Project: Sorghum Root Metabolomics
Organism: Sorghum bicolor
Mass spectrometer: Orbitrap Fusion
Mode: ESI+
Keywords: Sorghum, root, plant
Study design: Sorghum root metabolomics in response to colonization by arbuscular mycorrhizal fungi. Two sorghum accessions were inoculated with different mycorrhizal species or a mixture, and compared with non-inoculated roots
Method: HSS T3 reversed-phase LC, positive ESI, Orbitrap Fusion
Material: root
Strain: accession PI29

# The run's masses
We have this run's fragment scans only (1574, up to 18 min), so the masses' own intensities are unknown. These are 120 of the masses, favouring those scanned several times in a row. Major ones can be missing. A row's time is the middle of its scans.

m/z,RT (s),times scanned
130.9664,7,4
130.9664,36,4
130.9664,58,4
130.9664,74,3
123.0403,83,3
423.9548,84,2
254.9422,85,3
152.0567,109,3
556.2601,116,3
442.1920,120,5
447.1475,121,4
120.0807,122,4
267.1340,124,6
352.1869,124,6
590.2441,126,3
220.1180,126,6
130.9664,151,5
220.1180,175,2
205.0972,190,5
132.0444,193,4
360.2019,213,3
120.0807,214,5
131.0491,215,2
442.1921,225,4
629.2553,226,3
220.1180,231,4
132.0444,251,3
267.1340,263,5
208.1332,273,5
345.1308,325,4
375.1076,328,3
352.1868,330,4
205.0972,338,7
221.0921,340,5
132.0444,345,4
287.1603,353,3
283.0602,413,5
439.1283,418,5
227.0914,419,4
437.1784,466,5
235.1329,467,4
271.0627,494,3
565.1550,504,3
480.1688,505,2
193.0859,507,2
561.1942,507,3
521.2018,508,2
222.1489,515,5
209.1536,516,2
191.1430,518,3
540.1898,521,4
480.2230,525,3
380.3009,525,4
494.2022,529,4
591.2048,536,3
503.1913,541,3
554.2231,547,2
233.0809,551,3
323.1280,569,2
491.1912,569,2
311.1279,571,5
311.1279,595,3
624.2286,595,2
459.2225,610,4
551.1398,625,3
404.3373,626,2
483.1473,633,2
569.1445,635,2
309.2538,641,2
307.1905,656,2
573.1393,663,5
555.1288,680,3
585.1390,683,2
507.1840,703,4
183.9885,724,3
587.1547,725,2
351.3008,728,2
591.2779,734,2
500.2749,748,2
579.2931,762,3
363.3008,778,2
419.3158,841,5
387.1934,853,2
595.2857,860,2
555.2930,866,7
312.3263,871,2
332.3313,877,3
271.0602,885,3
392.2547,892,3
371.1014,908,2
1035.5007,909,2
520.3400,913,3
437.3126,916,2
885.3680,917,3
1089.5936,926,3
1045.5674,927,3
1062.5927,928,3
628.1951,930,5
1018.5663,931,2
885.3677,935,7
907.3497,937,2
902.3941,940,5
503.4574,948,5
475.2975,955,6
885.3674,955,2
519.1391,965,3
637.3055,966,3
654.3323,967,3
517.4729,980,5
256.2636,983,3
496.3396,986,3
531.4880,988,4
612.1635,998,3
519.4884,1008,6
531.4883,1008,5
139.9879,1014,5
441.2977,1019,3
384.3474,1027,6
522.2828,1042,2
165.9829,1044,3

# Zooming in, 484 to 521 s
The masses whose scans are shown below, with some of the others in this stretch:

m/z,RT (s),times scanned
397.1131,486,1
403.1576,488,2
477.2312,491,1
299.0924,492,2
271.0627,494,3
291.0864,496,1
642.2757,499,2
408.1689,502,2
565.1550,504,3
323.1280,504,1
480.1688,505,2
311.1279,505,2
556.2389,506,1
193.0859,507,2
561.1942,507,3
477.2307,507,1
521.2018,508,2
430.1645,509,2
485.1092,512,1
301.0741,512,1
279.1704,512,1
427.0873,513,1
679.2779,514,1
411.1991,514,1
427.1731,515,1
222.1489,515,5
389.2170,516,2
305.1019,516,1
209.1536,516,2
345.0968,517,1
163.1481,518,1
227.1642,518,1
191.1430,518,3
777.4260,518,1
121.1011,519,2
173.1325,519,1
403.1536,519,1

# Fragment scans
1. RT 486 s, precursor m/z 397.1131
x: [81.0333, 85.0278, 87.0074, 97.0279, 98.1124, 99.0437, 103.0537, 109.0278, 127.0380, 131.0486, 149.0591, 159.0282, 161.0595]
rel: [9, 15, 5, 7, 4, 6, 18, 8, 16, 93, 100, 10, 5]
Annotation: Likely formula C18H20O10 ([M+H]+, ion C18H21O10+).
Peak assignments: 81.0333 C5H5O+; 85.0278 C4H5O2+; 87.0074 C3H3O3+; 97.0279 C5H5O2+; 99.0437 C5H7O2+; 103.0537 C8H7+; 109.0278 C6H5O2+; 127.0380 C6H7O3+; 131.0486 C9H7O+; 149.0591 C9H9O2+; 159.0282 C6H7O5+; 161.0595 C10H9O2+
Candidates for C18H20O10 [M+H]+, with the chance of each: O=C(O)CC(=O)OCC1OC(OC(=O)C=Cc2ccccc2)C(O)C(O)C1O (in silico) (0.17); none of these (0.83)

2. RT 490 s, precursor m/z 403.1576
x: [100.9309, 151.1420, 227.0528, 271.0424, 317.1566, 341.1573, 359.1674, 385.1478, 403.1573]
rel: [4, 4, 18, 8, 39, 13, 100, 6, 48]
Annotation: Likely formula C16H28O10 ([M+Na]+, ion C16H28NaO10+).
Peak assignments: 271.0424 C9H12NaO8+ (C7H16O2 lost); 317.1566 C13H26NaO7+ (C3H2O3 lost); 359.1674 C15H28NaO8+ (CO2 lost); 403.1573 precursor

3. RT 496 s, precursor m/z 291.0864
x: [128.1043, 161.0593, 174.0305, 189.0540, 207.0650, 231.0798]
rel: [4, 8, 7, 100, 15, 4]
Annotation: Composition C15H15O6+; not identified further.
Peak assignments: 161.0593 C10H9O2+ (C5H6O4 lost); 189.0540 C11H9O3+ (C4H6O3 lost); 207.0650 C11H11O4+ (C4H4O2 lost)

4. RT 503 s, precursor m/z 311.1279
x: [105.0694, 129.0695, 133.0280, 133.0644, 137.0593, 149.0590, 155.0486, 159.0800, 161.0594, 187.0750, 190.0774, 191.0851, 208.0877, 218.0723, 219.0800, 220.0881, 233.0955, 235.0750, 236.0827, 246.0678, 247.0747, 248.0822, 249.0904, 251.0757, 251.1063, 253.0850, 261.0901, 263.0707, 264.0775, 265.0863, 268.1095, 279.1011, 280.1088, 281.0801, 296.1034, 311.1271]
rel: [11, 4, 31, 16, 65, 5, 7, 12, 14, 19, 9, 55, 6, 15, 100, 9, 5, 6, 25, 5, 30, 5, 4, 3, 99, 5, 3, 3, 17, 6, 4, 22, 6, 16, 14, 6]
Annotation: Composition C19H19O4+; not identified further.
Peak assignments: 105.0694 C8H9+; 129.0695 C10H9+ (C9H10O4 lost); 133.0280 C8H5O2+ (C11H14O2 lost); 133.0644 C9H9O+ (C10H10O3 lost); 137.0593 C8H9O2+ (C11H10O2 lost); 149.0590 C9H9O2+ (C10H10O2 lost); 155.0486 C11H7O+ (C8H12O3 lost); 159.0800 C11H11O+ (C8H8O3 lost); 161.0594 C10H9O2+ (C9H10O2 lost); 187.0750 C12H11O2+ (C7H8O2 lost); 191.0851 C15H11+ (C4H8O4 lost); 218.0723 C16H10O+•; 219.0800 C16H11O+ (C3H8O3 lost); 233.0955 C17H13O+ (C2H6O3 lost); 235.0750 C16H11O2+ (C3H8O2 lost); 236.0827 C16H12O2+•; 247.0747 C17H11O2+; 249.0904 C17H13O2+ (C2H6O2 lost); 251.1063 C17H15O2+ (C2H4O2 lost); 253.0850 C16H13O3+ (C3H6O lost); 264.0775 C17H12O3+•; 279.1011 C18H15O3+ (CH4O lost); 281.0801 C17H13O4+ (C2H6 lost); 296.1034 C18H16O4+•; 311.1271 precursor

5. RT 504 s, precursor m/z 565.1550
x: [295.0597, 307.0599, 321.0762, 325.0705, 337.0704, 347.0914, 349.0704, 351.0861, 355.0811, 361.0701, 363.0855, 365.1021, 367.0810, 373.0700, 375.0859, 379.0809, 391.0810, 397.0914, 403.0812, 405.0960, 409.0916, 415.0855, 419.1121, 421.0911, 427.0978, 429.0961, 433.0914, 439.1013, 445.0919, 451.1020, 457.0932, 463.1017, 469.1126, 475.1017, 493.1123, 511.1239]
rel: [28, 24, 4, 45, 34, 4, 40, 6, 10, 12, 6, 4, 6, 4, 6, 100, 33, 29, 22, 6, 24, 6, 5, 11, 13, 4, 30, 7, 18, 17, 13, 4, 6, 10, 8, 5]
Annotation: C26H28O14, seen as [M+H]+. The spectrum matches Isoschaftoside, O=c1cc(-c2ccc(O)cc2)oc2c(C3OC(CO)C(O)C(O)C3O)c(O)c(C3OCC(O)C(O)C3O)c(O)c12 (MSI level 2). Compound class: Phenylpropanoids and polyketides > Flavonoids.
Peak assignments: 295.0597 C17H11O5+; 307.0599 C18H11O5+; 325.0705 C18H13O6+; 337.0704 C19H13O6+; 351.0861 C20H15O6+; 367.0810 C20H15O7+ (C6H14O7 lost); 397.0914 C21H17O8+ (C5H12O6 lost); 405.0960 C23H17O7+; 415.0855 C17H19O12+ (C9H10O2 lost); 419.1121 C24H19O7+; 421.0911 C23H17O8+; 433.0914 C24H17O8+; 439.1013 C23H19O9+; 451.1020 C24H19O9+; 475.1017 C26H19O9+

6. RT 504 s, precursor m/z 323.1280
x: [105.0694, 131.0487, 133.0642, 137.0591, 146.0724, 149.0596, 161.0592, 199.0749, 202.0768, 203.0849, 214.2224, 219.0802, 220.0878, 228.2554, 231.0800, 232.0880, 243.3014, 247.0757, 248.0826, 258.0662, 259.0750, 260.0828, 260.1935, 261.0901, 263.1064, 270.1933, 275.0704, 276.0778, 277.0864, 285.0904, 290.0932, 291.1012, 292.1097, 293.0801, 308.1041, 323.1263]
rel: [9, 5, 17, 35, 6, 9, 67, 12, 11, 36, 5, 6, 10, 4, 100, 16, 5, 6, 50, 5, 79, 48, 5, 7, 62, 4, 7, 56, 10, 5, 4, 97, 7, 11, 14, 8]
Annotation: Composition C20H19O4+; not identified further.
Peak assignments: 105.0694 C8H9+; 131.0487 C9H7O+ (C11H12O3 lost); 133.0642 C9H9O+ (C11H10O3 lost); 137.0591 C8H9O2+ (C12H10O2 lost); 149.0596 C9H9O2+ (C11H10O2 lost); 161.0592 C10H9O2+ (C10H10O2 lost); 199.0749 C13H11O2+ (C7H8O2 lost); 202.0768 C16H10+•; 203.0849 C16H11+ (C4H8O4 lost); 219.0802 C16H11O+ (C4H8O3 lost); 220.0878 C16H12O+•; 231.0800 C17H11O+ (C3H8O3 lost); 232.0880 C17H12O+•; 248.0826 C17H12O2+•; 259.0750 C18H11O2+; 260.0828 C18H12O2+•; 261.0901 C18H13O2+ (C2H6O2 lost); 263.1064 C18H15O2+ (C2H4O2 lost); 276.0778 C18H12O3+•; 291.1012 C19H15O3+ (CH4O lost); 293.0801 C18H13O4+ (C2H6 lost); 308.1041 C19H16O4+•; 323.1263 precursor

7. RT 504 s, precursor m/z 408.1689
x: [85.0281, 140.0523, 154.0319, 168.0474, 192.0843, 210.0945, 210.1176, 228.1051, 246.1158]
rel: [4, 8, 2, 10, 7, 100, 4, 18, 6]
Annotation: Likely formula C17H29NO8S ([M+H]+, ion C17H30NO8S+).
Peak assignments: 140.0523 C7H10NS+; 168.0474 C8H10NOS+; 192.0843 C11H14NS+; 210.0945 C11H16NOS+ (C6H14O7 lost); 228.1051 C11H18NO2S+ (C6H12O6 lost); 246.1158 C11H20NO3S+ (C6H10O5 lost)

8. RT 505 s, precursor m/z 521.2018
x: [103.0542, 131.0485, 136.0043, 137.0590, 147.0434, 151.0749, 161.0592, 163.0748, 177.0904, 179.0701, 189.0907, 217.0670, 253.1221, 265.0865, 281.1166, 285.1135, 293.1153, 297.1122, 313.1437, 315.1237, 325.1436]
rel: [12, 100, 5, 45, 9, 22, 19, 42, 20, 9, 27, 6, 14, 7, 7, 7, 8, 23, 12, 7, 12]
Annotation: Composition C26H33O11+; not identified further.
Peak assignments: 103.0542 C8H7+; 131.0485 C9H7O+; 137.0590 C8H9O2+; 147.0434 C9H7O2+; 151.0749 C9H11O2+; 161.0592 C10H9O2+; 163.0748 C10H11O2+; 177.0904 C11H13O2+; 179.0701 C10H11O3+; 189.0907 C12H13O2+; 253.1221 C17H17O2+; 281.1166 C18H17O3+; 293.1153 C19H17O3+

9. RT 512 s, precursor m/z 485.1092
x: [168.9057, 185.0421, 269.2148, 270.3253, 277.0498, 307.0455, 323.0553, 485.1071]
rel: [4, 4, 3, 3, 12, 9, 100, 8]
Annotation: Precursor loses C6H10O5 to 323.0553. Ranked ion formulas (unconfirmed): C25H17N4O7+ 0.17.

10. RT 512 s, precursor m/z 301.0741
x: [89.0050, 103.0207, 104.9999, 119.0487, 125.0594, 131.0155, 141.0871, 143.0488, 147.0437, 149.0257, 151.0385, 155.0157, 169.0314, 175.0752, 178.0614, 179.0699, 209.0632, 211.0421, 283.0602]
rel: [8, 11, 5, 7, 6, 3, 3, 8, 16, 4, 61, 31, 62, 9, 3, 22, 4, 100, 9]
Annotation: Composition C13H17O6S+; not identified further.
Peak assignments: 89.0050 C3H5OS+; 103.0207 C4H7OS+ (C9H10O5 lost); 104.9999 C3H5O2S+ (C10H12O4 lost); 119.0487 C8H7O+ (C5H10O5S lost); 125.0594 C7H9O2+ (C6H8O4S lost); 143.0488 C10H7O+; 147.0437 C9H7O2+ (C4H10O4S lost); 151.0385 C8H7O3+ (C5H10O3S lost); 155.0157 C7H7O2S+ (C6H10O4 lost); 169.0314 C8H9O2S+ (C5H8O4 lost); 175.0752 C11H11O2+ (C2H6O4S lost); 179.0699 C10H11O3+ (C3H6O3S lost); 211.0421 C10H11O3S+ (C3H6O3 lost)

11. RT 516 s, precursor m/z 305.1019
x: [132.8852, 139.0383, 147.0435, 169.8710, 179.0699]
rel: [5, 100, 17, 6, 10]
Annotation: Likely formula C16H16O6 ([M+H]+, ion C16H17O6+).
Peak assignments: 139.0383 C7H7O3+ (C9H10O3 lost); 147.0435 C9H7O2+ (C7H10O4 lost); 179.0699 C10H11O3+ (C6H6O3 lost)
Candidates for C16H16O6 [M+H]+, with the chance of each: Meciadanol, COC1Cc2c(O)cc(O)cc2OC1c1ccc(O)c(O)c1 (0.27); Symplocosidin, COc1cc(C2Oc3cc(O)cc(O)c3CC2O)ccc1O (0.17); 4'-O-Methylcatechin, COc1ccc(C2Oc3cc(O)cc(O)c3CC2O)cc1O (0.12); COC1(c2ccc(O)c(O)c2)CCc2c(O)cc(O)cc2O1 (0.03); none of these (0.41)

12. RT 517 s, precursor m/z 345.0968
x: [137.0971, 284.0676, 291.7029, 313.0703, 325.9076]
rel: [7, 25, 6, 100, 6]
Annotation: Likely formula C18H16O7 ([M+H]+, ion C18H17O7+).
Peak assignments: 284.0676 C16H12O5+•; 313.0703 C17H13O6+ (CH4O lost)

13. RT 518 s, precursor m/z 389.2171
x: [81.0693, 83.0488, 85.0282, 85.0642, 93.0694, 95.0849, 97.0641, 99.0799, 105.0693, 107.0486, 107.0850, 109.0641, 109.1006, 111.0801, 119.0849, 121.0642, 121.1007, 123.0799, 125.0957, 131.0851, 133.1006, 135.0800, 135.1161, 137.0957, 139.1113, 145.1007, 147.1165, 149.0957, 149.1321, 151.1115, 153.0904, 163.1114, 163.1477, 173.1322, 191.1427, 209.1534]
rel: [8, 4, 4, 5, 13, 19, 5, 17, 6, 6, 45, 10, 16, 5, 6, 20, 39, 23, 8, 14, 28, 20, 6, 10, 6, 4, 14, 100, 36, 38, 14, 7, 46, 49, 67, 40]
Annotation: Likely formula C19H32O8 ([M+H]+, ion C19H33O8+). Class: Fatty Acyls.
Peak assignments: 81.0693 C6H9+; 83.0488 C5H7O+; 85.0282 C4H5O2+; 85.0642 C5H9O+; 93.0694 C7H9+; 95.0849 C7H11+; 97.0641 C6H9O+; 99.0799 C6H11O+; 105.0693 C8H9+; 107.0486 C7H7O+; 107.0850 C8H11+; 109.0641 C7H9O+; 109.1006 C8H13+; 111.0801 C7H11O+; 119.0849 C9H11+; 121.0642 C8H9O+; 121.1007 C9H13+; 123.0799 C8H11O+; 125.0957 C8H13O+; 131.0851 C10H11+; 133.1006 C10H13+; 135.0800 C9H11O+; 135.1161 C10H15+; 137.0957 C9H13O+; 139.1113 C9H15O+; 145.1007 C11H13+; 147.1165 C11H15+; 149.0957 C10H13O+; 149.1321 C11H17+; 151.1115 C10H15O+; 153.0904 C9H13O2+; 163.1114 C11H15O+; 163.1477 C12H19+; 173.1322 C13H17+; 191.1427 C13H19O+ (C6H14O7 lost); 209.1534 C13H21O2+ (C6H12O6 lost)

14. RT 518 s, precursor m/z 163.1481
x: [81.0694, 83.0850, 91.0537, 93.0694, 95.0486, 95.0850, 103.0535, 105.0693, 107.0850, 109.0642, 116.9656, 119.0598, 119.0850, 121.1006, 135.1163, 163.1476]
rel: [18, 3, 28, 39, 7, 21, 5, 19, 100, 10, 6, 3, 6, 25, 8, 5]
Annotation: Composition C12H19+; not identified further.
Peak assignments: 81.0694 C6H9+ (C6H10 lost); 91.0537 C7H7+ (C5H12 lost); 93.0694 C7H9+ (C5H10 lost); 95.0850 C7H11+ (C5H8 lost); 105.0693 C8H9+ (C4H10 lost); 107.0850 C8H11+ (C4H8 lost); 119.0850 C9H11+ (C3H8 lost); 121.1006 C9H13+ (C3H6 lost); 135.1163 C10H15+ (C2H4 lost); 163.1476 precursor

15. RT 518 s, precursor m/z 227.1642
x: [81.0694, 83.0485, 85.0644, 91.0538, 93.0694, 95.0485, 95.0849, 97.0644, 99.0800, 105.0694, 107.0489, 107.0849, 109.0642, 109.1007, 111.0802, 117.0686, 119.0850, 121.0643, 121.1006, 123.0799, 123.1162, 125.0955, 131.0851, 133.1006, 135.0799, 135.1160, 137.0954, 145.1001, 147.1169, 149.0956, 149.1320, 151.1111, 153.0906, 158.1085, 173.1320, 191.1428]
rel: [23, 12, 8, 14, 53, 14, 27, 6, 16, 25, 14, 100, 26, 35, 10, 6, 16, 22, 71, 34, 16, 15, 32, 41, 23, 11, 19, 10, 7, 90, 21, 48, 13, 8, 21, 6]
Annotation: Likely formula C13H22O3 ([M+H]+, ion C13H23O3+).
Peak assignments: 81.0694 C6H9+ (C7H14O3 lost); 83.0485 C5H7O+ (C8H16O2 lost); 85.0644 C5H9O+ (C8H14O2 lost); 91.0538 C7H7+; 93.0694 C7H9+ (C6H14O3 lost); 95.0485 C6H7O+ (C7H16O2 lost); 95.0849 C7H11+ (C6H12O3 lost); 97.0644 C6H9O+ (C7H14O2 lost); 99.0800 C6H11O+ (C7H12O2 lost); 105.0694 C8H9+; 107.0489 C7H7O+; 107.0849 C8H11+ (C5H12O3 lost); 109.0642 C7H9O+ (C6H14O2 lost); 109.1007 C8H13+ (C5H10O3 lost); 111.0802 C7H11O+ (C6H12O2 lost); 117.0686 C9H9+; 119.0850 C9H11+; 121.0643 C8H9O+; 121.1006 C9H13+ (C4H10O3 lost); 123.0799 C8H11O+ (C5H12O2 lost); 123.1162 C9H15+ (C4H8O3 lost); 125.0955 C8H13O+ (C5H10O2 lost); 131.0851 C10H11+; 133.1006 C10H13+; 135.1160 C10H15+ (C3H8O3 lost); 137.0954 C9H13O+ (C4H10O2 lost); 145.1001 C11H13+; 147.1169 C11H15+; 149.0956 C10H13O+; 149.1320 C11H17+ (C2H6O3 lost); 151.1111 C10H15O+ (C3H8O2 lost); 153.0906 C9H13O2+ (C4H10O lost); 173.1320 C13H17+ (3 H2O lost); 191.1428 C13H19O+ (2 H2O lost)

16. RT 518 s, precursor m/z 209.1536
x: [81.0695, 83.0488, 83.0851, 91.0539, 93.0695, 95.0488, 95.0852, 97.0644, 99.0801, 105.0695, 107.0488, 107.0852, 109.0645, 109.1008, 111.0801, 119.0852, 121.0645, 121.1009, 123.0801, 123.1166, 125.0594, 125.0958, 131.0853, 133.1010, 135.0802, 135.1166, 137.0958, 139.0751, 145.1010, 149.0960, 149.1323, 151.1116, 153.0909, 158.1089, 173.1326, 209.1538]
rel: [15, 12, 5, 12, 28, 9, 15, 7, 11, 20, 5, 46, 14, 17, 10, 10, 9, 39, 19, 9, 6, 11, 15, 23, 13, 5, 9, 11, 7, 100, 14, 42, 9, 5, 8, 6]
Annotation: Appears at about the same time as scan 15, and the two masses fit one molecule, C13H22O3, as [M+H]+ there and [M+H-H2O]+ here. That would make the ion C13H21O2+.
Peak assignments: 81.0695 C6H9+ (C7H12O2 lost); 83.0488 C5H7O+ (C8H14O lost); 83.0851 C6H11+ (C7H10O2 lost); 91.0539 C7H7+ (C6H14O2 lost); 93.0695 C7H9+ (C6H12O2 lost); 95.0488 C6H7O+ (C7H14O lost); 95.0852 C7H11+ (C6H10O2 lost); 97.0644 C6H9O+ (C7H12O lost); 99.0801 C6H11O+ (C7H10O lost); 105.0695 C8H9+ (C5H12O2 lost); 107.0488 C7H7O+ (C6H14O lost); 107.0852 C8H11+ (C5H10O2 lost); 109.0645 C7H9O+ (C6H12O lost); 109.1008 C8H13+ (C5H8O2 lost); 111.0801 C7H11O+ (C6H10O lost); 119.0852 C9H11+ (C4H10O2 lost); 121.0645 C8H9O+ (C5H12O lost); 121.1009 C9H13+ (C4H8O2 lost); 123.0801 C8H11O+ (C5H10O lost); 123.1166 C9H15+ (C4H6O2 lost); 125.0594 C7H9O2+ (C6H12 lost); 125.0958 C8H13O+ (C5H8O lost); 131.0853 C10H11+; 133.1010 C10H13+ (C3H8O2 lost); 135.0802 C9H11O+ (C4H10O lost); 135.1166 C10H15+ (C3H6O2 lost); 137.0958 C9H13O+ (C4H8O lost); 139.0751 C8H11O2+ (C5H10 lost); 145.1010 C11H13+; 149.0960 C10H13O+ (C3H8O lost); 149.1323 C11H17+ (C2H4O2 lost); 151.1116 C10H15O+ (C3H6O lost); 153.0909 C9H13O2+ (C4H8 lost); 173.1326 C13H17+ (2 H2O lost); 209.1538 precursor

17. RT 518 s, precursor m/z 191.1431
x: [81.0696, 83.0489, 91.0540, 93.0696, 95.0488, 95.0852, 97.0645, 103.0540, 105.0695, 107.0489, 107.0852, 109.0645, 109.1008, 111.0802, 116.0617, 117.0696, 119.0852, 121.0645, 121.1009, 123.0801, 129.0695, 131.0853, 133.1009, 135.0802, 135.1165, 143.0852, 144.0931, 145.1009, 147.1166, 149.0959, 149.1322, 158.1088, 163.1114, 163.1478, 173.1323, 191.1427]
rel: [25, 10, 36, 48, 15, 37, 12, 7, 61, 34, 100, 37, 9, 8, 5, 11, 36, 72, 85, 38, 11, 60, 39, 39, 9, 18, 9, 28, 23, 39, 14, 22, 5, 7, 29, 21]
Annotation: Elutes with scan 15, and together they fit one molecule, C13H22O3, as [M+H]+ there and [M+H-2H2O]+ here. That would make the ion C13H19O+.
Peak assignments: 81.0696 C6H9+ (C7H10O lost); 83.0489 C5H7O+ (C8H12 lost); 91.0540 C7H7+ (C6H12O lost); 93.0696 C7H9+ (C6H10O lost); 95.0488 C6H7O+ (C7H12 lost); 95.0852 C7H11+ (C6H8O lost); 97.0645 C6H9O+ (C7H10 lost); 103.0540 C8H7+ (C5H12O lost); 105.0695 C8H9+ (C5H10O lost); 107.0489 C7H7O+ (C6H12 lost); 107.0852 C8H11+ (C5H8O lost); 109.0645 C7H9O+ (C6H10 lost); 109.1008 C8H13+ (C5H6O lost); 111.0802 C7H11O+ (C6H8 lost); 117.0696 C9H9+ (C4H10O lost); 119.0852 C9H11+ (C4H8O lost); 121.0645 C8H9O+ (C5H10 lost); 121.1009 C9H13+ (C4H6O lost); 123.0801 C8H11O+ (C5H8 lost); 129.0695 C10H9+; 131.0853 C10H11+ (C3H8O lost); 133.1009 C10H13+ (C3H6O lost); 135.0802 C9H11O+ (C4H8 lost); 135.1165 C10H15+ (C3H4O lost); 143.0852 C11H11+; 145.1009 C11H13+ (C2H6O lost); 147.1166 C11H15+ (C2H4O lost); 149.0959 C10H13O+ (C3H6 lost); 149.1322 C11H17+ (C2H2O lost); 158.1088 C12H14+•; 163.1114 C11H15O+ (C2H4 lost); 163.1478 C12H19+ (CO lost); 173.1323 C13H17+ (H2O lost); 191.1427 precursor

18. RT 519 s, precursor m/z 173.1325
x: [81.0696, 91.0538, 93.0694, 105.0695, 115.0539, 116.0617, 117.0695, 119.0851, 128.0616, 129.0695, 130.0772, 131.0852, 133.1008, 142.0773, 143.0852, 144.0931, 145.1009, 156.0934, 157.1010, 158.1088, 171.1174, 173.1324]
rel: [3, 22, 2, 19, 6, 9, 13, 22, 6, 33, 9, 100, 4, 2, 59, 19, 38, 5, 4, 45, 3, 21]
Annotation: Composition C13H17+; not identified further.
Peak assignments: 91.0538 C7H7+ (C6H10 lost); 105.0695 C8H9+ (C5H8 lost); 115.0539 C9H7+ (C4H10 lost); 117.0695 C9H9+ (C4H8 lost); 119.0851 C9H11+ (C4H6 lost); 129.0695 C10H9+ (C3H8 lost); 131.0852 C10H11+ (C3H6 lost); 143.0852 C11H11+ (C2H6 lost); 144.0931 C11H12+•; 145.1009 C11H13+ (C2H4 lost); 157.1010 C12H13+ (CH4 lost); 158.1088 C12H14+•; 173.1324 precursor

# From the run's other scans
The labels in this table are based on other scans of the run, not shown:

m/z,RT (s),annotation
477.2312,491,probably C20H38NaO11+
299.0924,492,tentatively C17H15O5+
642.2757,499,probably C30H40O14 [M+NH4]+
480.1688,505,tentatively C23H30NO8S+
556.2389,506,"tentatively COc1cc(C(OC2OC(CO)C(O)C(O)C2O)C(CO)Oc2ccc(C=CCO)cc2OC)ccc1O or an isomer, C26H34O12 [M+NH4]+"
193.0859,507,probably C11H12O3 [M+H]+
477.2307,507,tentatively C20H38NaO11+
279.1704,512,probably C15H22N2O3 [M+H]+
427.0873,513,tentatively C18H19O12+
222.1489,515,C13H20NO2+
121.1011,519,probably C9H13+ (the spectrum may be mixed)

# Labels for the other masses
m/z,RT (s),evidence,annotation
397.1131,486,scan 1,probably C18H20O10 [M+H]+
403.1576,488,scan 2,probably C16H28O10 [M+Na]+
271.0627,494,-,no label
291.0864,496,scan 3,C15H15O6+
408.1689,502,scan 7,probably C17H29NO8S [M+H]+
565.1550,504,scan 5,"putatively Isoschaftoside, C26H28O14 [M+H]+"
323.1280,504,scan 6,C20H19O4+
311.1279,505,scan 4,C19H19O4+
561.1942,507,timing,probably [M+Na]+ of the molecule that gives 556.2389 (C26H34O12)
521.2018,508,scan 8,C26H33O11+
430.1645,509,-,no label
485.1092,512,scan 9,no label
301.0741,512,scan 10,C13H17O6S+
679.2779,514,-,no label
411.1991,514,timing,probably [M+Na]+ of the molecule that gives 389.2170 (C19H32O8)
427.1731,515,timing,probably [M+K]+ of the molecule that gives 389.2170 (C19H32O8)
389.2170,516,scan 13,probably C19H32O8 [M+H]+
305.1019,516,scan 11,probably C16H16O6 [M+H]+
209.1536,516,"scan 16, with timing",probably [M+H-H2O]+ of the molecule that gives 227.1642 (C13H22O3)
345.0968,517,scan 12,probably C18H16O7 [M+H]+
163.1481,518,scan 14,C12H19+
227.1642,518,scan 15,probably C13H22O3 [M+H]+
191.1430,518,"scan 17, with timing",probably [M+H-2H2O]+ of the molecule that gives 227.1642 (C13H22O3)
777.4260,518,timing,probably [2M+H]+ of the molecule that gives 389.2170 (C19H32O8)
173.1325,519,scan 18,C13H17+
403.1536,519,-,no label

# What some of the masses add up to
- At 506 s, 2 masses probably come from one molecule, tentatively COc1cc(C(OC2OC(CO)C(O)C(O)C2O)C(CO)Oc2ccc(C=CCO)cc2OC)ccc1O or an isomer (C26H34O12): 556.2389 [M+NH4]+ and 561.1942 [M+Na]+.
- At 516 s, 4 masses probably come from one molecule, C19H32O8: 389.2170 [M+H]+, 411.1991 [M+Na]+, 427.1731 [M+K]+ and 777.4260 [2M+H]+.
- At 518 s, 3 masses probably come from one molecule, C13H22O3: 227.1642 [M+H]+, 209.1536 [M+H-H2O]+ and 191.1430 [M+H-2H2O]+.